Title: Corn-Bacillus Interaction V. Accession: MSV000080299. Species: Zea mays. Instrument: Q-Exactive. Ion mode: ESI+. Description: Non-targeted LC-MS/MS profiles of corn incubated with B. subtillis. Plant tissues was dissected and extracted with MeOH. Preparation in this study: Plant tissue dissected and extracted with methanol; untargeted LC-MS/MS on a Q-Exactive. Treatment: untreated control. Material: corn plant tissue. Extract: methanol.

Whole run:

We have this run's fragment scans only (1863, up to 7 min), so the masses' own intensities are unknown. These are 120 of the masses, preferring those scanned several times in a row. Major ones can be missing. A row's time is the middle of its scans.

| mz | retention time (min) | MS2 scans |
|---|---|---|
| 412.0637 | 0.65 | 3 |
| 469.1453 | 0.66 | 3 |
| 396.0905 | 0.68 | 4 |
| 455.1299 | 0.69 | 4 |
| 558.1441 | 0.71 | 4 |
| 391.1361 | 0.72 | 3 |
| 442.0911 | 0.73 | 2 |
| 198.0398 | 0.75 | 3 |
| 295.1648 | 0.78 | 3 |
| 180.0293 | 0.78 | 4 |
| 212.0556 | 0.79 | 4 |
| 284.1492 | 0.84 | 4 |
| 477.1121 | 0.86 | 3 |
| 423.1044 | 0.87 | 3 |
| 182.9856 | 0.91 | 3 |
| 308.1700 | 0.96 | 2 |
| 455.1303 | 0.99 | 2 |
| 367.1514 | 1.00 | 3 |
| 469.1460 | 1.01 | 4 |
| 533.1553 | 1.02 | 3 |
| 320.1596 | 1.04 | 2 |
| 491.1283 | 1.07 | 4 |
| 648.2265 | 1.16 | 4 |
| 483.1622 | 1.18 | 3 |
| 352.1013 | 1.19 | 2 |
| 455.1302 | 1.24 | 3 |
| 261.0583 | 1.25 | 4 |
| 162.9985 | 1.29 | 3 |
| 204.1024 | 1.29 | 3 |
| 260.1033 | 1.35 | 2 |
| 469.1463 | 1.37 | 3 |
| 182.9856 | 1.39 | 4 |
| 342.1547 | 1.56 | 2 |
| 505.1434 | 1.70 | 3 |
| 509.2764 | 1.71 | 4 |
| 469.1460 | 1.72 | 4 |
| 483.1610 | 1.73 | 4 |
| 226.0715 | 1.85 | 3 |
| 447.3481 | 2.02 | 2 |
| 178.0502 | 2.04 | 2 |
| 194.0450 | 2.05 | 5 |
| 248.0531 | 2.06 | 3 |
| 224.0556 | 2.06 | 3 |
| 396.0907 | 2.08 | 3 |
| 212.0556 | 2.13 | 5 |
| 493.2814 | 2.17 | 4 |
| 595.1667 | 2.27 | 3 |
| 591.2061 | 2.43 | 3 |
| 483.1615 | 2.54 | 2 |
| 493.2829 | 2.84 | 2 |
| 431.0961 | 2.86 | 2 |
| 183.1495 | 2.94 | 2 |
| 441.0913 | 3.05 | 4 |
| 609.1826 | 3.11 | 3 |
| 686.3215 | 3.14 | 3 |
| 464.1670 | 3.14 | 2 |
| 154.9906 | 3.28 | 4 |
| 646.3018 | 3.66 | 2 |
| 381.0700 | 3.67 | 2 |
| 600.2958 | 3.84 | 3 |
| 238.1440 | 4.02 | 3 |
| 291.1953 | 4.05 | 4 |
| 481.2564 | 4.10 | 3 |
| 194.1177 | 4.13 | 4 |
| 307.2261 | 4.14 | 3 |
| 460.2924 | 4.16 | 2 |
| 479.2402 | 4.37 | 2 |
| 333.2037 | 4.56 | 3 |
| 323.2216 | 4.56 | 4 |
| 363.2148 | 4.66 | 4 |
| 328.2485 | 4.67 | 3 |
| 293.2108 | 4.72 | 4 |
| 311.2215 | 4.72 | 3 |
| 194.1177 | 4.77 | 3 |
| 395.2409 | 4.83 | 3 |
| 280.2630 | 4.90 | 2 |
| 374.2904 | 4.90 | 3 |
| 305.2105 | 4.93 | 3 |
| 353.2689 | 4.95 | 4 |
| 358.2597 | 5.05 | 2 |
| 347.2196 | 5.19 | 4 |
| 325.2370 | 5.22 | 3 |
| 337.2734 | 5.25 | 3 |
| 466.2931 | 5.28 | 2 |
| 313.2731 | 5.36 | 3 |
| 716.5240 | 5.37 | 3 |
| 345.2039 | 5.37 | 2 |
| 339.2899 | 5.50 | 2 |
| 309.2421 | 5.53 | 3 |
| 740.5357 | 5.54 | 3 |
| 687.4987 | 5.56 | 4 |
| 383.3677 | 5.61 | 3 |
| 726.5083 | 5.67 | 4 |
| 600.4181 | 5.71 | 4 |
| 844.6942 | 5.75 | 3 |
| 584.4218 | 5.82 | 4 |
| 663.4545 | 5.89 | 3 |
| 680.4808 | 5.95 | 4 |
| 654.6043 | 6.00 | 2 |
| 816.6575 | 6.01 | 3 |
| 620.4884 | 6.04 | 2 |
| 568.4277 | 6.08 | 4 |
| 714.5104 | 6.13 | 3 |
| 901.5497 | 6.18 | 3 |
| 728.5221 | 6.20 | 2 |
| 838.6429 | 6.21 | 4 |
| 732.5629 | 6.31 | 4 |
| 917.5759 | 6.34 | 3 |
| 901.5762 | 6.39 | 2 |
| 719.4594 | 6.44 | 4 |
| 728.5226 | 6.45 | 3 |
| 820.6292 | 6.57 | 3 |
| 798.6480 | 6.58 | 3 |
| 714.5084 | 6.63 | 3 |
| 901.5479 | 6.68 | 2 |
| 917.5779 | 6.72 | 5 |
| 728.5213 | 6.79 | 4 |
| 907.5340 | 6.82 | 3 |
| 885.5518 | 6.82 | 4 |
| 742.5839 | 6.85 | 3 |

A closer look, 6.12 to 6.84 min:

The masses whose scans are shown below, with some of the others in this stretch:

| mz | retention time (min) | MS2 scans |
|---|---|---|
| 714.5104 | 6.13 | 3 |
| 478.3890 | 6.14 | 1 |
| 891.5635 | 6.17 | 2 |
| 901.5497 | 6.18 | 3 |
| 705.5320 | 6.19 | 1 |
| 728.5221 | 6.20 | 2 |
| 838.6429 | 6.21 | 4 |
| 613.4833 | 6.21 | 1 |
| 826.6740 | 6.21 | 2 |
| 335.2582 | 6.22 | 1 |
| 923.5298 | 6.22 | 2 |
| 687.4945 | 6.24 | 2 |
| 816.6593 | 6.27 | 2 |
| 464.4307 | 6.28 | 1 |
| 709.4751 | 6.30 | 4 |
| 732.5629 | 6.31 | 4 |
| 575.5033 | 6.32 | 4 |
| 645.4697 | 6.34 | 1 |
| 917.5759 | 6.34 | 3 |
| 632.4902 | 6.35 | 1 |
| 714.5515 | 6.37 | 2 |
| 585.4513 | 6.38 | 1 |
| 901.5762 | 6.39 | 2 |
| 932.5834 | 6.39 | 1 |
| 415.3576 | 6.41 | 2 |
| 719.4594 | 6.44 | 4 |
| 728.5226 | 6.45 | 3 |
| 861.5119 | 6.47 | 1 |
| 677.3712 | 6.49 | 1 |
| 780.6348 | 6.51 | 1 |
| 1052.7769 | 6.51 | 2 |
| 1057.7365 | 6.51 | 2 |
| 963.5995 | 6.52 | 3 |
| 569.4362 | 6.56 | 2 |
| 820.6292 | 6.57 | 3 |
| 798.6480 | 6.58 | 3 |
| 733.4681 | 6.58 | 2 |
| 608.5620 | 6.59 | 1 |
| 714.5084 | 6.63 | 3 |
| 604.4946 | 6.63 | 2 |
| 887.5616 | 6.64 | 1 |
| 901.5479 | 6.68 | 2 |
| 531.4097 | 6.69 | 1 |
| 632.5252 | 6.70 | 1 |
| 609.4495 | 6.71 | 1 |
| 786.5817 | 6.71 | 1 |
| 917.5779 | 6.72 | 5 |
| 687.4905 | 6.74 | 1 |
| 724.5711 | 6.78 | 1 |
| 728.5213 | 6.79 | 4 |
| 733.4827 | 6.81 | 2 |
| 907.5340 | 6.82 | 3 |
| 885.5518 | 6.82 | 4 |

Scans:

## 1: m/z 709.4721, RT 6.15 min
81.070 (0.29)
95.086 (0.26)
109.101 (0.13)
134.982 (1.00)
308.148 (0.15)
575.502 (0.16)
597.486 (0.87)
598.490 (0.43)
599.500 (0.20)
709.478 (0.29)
Small ions: 109.101 C8H13+, 95.086 C7H11+, 81.070 C6H9+.

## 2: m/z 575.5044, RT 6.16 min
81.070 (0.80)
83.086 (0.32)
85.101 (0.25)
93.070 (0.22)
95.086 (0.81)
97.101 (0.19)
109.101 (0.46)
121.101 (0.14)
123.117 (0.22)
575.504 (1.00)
Best ion formula, uncertain: C37H67O4+. This spectrum alone may not be enough to confirm it.
Annotated peaks:
  575.504 C37H67O4+ precursor
  123.117 C9H15+
  121.101 C9H13+
  109.101 C8H13+
  97.101 C7H13+
  95.086 C7H11+
  93.070 C7H9+
  85.101 C6H13+
  83.086 C6H11+
  81.070 C6H9+

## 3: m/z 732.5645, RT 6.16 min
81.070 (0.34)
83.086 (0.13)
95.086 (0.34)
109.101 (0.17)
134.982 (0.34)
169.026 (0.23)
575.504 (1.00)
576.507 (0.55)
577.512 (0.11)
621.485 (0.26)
Small ions: 109.101 C8H13+, 95.086 C7H11+, 83.086 C6H11+, 81.070 C6H9+.

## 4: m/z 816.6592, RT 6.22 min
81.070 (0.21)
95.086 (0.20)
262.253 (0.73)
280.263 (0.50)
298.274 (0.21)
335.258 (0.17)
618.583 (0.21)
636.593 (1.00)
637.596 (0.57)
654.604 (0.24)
Likely formula C46H89NO10 ([M+H]+, ion C46H90NO10+).
Annotated peaks:
  654.604 C40H80NO5+
  636.593 C40H78NO4+
  618.583 C40H76NO3+
  335.258 C21H35O3+
  298.274 C18H36NO2+
  280.263 C18H34NO+
  262.253 C18H32N+
  95.086 C7H11+
  81.070 C6H9+

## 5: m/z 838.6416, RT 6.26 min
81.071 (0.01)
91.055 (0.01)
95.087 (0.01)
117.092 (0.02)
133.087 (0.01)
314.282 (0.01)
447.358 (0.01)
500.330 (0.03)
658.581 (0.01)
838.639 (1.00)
Elutes with scan 4, and together they fit one molecule, C46H89NO10, as [M+H]+ there and [M+Na]+ here. Likely the lipid HexCer 40:1;O4 (C46H89NO10, [M+Na]+). This ion alone may not settle the call.
Annotated peaks:
  838.639 C46H89NNaO10+ precursor
  314.282 C20H37NNa+
  117.092 C6H13O2+
  91.055 C7H7+
  81.071 C6H9+

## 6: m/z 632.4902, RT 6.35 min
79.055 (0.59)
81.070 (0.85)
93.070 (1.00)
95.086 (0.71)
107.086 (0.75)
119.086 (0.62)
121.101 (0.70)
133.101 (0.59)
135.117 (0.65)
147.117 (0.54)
Level 4: C38H65NO6 | [M+H]+.
Annotated peaks:
  147.117 C11H15+
  135.117 C10H15+
  133.101 C10H13+
  121.101 C9H13+
  119.086 C9H11+
  107.086 C8H11+
  95.086 C7H11+
  93.070 C7H9+
  81.070 C6H9+
  79.055 C6H7+

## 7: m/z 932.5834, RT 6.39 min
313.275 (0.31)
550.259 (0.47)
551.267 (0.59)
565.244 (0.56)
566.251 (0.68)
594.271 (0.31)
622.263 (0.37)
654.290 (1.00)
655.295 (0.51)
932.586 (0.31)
No annotation.

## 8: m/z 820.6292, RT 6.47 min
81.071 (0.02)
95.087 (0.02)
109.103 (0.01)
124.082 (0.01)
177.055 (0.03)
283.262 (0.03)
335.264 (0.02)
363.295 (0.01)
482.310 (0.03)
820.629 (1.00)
Likely the lipid HexCer 40:2;O3 (C46H87NO9, [M+Na]+). This ion alone may not settle the call.
Annotated peaks:
  820.629 C46H87NNaO9+ precursor
  283.262 C18H35O2+
  177.055 C10H9O3+
  95.087 C7H11+
  81.071 C6H9+

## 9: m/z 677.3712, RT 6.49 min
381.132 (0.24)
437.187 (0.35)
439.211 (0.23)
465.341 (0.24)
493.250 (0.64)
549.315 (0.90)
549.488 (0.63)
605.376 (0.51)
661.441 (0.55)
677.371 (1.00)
No confident match or formula.

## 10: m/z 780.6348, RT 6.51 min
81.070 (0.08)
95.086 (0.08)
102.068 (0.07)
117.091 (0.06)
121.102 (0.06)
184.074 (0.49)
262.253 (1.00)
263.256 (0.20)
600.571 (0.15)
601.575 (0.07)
Mass differences fit C6H12O6 to 600.571. Small ions: 121.102 C9H13+, 117.091 C6H13O2+, 95.086 C7H11+, 81.070 C6H9+.

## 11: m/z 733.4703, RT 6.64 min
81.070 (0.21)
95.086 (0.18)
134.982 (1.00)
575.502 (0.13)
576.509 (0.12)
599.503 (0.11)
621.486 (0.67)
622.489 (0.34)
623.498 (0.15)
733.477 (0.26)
Small ions: 95.086 C7H11+, 81.070 C6H9+.

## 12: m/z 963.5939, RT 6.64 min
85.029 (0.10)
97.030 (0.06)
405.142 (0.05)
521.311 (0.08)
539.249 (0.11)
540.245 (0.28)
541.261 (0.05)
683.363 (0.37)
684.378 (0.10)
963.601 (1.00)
Small ions: 85.029 C4H5O2+.

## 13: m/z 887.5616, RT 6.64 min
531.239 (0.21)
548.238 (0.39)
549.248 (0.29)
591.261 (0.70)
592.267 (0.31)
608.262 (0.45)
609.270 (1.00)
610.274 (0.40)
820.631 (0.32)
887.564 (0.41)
Best ion formula, uncertain: C55H73N4O6+. What was isolated is the M+2 isotope of that ion.

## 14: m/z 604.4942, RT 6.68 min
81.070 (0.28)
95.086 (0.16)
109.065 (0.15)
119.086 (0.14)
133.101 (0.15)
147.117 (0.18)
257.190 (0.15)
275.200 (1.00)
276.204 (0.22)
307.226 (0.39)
Likely formula C37H62O5 ([M+NH4]+, ion C37H66NO5+). A better scan would help confirm this.
Annotated peaks:
  307.226 C19H31O3+
  275.200 C18H27O2+
  257.190 C18H25O+
  147.117 C11H15+
  133.101 C10H13+
  119.086 C9H11+
  109.065 C7H9O+
  95.086 C7H11+
  81.070 C6H9+

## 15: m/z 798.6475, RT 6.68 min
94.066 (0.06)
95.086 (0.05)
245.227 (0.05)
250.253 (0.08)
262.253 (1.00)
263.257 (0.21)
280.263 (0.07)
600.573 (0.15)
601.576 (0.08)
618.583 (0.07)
This mass peaks at the same time as that of scan 8, and the two masses fit one molecule, C46H87NO9, as [M+Na]+ there and [M+H]+ here. A weak lead: HexCer 40:2;O3, C46H87NO9, [M+H]+.
Annotated peaks:
  618.583 C40H76NO3+
  601.576 C37H77O5+
  600.573 C40H74NO2+
  280.263 C18H34NO+
  262.253 C18H32N+
  250.253 C17H32N+
  245.227 C18H29+
  95.086 C7H11+

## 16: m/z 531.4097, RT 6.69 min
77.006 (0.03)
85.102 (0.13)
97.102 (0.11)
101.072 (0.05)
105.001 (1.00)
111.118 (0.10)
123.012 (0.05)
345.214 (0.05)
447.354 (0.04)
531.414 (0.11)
Likely formula C30H58O5S ([M+H]+, ion C30H59O5S+). Likely class: Carboxylic acids and derivatives. A better scan would help confirm this.
Possible structures for C30H58O5S [M+H]+ (probability):
  0.19 Didodecyl 3,3'-sulphinylbispropionate, CCCCCCCCCCCCOC(=O)CC[S+]([O-])CCC(=O)OCCCCCCCCCCCC
  0.06 CCCCCCCCCCCCOC(=O)CCSCCC(=O)OCCCCCCCCCCCCO (in silico)
  0.03 CCCCCCCCCCCCOC(=O)CCSCC(O)C(=O)OCCCCCCCCCCCC
  0.03 CCCCCCCCCCCCOC(=O)CCSCCC(=O)OCCCCCCC(O)CCCCC
  0.69 none of these
Annotated peaks:
  531.414 C30H59O5S+ precursor
  123.012 C3H7O3S+
  105.001 C3H5O2S+
  97.102 C7H13+

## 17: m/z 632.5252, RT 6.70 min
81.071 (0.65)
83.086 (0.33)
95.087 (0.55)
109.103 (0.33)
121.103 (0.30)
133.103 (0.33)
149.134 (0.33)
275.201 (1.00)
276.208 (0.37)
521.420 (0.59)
Best ion formula, uncertain: C39H70NO5+.
Annotated peaks:
  521.420 C32H57O5+
  276.208 C18H28O2+•
  275.201 C18H27O2+
  83.086 C6H11+
  81.071 C6H9+

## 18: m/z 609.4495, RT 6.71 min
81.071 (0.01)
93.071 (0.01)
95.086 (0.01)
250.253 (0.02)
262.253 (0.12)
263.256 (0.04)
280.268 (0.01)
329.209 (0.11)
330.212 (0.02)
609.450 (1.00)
Appears at about the same time as scan 14, and together they fit one molecule, C37H62O5, as [M+NH4]+ there and [M+Na]+ here. The ion is then C37H62NaO5+.

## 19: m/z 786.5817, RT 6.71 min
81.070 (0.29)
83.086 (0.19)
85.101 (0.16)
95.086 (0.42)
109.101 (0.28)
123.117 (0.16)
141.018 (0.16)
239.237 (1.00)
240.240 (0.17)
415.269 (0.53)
Small ions: 123.117 C9H15+, 109.101 C8H13+, 95.086 C7H11+, 85.101 C6H13+, 83.086 C6H11+, 81.070 C6H9+.

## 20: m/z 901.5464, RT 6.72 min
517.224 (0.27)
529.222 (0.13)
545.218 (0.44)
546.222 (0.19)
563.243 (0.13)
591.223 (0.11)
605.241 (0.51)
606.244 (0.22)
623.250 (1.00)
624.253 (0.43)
Likely formula C55H72N4O7 ([M+H]+, ion C55H73N4O7+). Likely class: Tetrapyrroles and derivatives.
Possible structures for C55H72N4O7 [M+H]+ (probability):
  0.25 C=Cc1c(C)c2cc3nc(c4c5[nH]c(cc6nc(cc1[nH]2)C(C=O)=C6CC)c(C)c5C(=O)C4(O)C(=O)OC)C(CCC(=O)OCC=C(C)CCCC(C)CCCC(C)CCCC(C)C)C3C
  0.75 none of these
Annotated peaks:
  623.250 C35H35N4O7+
  605.241 C35H33N4O6+
  591.223 C34H31N4O6+
  563.243 C36H35O6+
  545.218 C33H29N4O4+

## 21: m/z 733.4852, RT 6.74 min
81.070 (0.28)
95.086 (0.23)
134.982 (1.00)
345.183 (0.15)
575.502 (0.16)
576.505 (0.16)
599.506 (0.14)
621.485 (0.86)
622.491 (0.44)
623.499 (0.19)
Small ions: 95.086 C7H11+, 81.070 C6H9+.

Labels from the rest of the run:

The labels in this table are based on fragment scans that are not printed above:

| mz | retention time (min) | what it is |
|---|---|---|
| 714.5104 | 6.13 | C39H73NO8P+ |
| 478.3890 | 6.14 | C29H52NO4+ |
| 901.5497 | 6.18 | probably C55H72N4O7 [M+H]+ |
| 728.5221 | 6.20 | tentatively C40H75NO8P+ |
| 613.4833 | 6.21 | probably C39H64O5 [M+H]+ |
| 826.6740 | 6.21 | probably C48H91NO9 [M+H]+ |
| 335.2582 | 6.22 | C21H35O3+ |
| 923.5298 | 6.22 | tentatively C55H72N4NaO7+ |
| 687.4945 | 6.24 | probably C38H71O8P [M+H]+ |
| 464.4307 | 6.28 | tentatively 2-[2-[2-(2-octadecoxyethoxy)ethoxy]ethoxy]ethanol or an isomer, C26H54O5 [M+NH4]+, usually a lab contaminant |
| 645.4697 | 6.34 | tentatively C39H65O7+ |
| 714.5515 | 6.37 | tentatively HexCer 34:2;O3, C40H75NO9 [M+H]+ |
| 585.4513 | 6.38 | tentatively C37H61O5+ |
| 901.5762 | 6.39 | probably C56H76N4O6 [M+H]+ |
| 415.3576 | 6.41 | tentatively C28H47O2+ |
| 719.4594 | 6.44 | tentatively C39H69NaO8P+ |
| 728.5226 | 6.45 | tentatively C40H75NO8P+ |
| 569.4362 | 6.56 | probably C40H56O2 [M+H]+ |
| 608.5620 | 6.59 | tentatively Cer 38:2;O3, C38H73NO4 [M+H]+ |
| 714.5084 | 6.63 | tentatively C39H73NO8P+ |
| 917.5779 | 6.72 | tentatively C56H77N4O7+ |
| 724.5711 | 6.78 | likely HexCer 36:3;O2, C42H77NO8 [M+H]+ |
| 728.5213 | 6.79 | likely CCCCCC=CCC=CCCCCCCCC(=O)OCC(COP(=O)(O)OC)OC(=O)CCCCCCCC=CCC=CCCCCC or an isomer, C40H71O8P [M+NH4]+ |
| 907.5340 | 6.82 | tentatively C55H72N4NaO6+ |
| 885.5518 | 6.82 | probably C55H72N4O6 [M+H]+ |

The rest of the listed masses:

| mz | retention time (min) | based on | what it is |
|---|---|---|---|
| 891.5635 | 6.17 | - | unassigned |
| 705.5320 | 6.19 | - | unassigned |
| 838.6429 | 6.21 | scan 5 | likely HexCer 40:1;O4, C46H89NO10 [M+Na]+ |
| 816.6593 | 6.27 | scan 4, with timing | probably [M+H]+ of the molecule that gives 838.6429 (likely HexCer 40:1;O4) |
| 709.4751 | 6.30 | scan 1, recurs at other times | unassigned (perhaps background, or a peak's tail) |
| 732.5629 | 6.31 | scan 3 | unassigned |
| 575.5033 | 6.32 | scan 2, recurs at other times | tentatively C37H67O4+ (perhaps background, or a peak's tail) |
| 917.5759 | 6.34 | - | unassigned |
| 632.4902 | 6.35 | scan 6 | probably C38H65NO6 [M+H]+ |
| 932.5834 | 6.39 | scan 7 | unassigned |
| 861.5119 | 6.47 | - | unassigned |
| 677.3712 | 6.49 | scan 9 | unassigned |
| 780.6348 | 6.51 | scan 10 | unassigned |
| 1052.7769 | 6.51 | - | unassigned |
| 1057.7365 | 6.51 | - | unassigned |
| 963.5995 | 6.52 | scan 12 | unassigned |
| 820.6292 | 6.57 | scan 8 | likely HexCer 40:2;O3, C46H87NO9 [M+Na]+ |
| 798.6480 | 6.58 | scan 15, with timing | probably [M+H]+ of the molecule that gives 820.6292 (likely HexCer 40:2;O3) |
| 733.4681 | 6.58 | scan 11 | unassigned |
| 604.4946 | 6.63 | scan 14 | probably C37H62O5 [M+NH4]+ |
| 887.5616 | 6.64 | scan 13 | perhaps an isotope peak of C55H73N4O6+ |
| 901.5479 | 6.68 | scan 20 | probably C55H72N4O7 [M+H]+ |
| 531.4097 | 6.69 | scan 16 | probably C30H58O5S [M+H]+ |
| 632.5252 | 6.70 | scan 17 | tentatively C39H70NO5+ |
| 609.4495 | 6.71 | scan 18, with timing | probably [M+Na]+ of the molecule that gives 604.4946 (C37H62O5) |
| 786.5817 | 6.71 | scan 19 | unassigned |
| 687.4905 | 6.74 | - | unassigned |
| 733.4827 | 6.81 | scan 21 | unassigned |

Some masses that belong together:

- At 6.21 min, 2 masses probably come from one molecule, likely HexCer 40:1;O4 (C46H89NO10): 838.6429 [M+Na]+ and 816.6593 [M+H]+.
- At 6.57 min, 2 masses probably come from one molecule, likely HexCer 40:2;O3 (C46H87NO9): 820.6292 [M+Na]+ and 798.6480 [M+H]+.
- At 6.63 min, 2 masses probably come from one molecule, C37H62O5: 604.4946 [M+NH4]+ and 609.4495 [M+Na]+.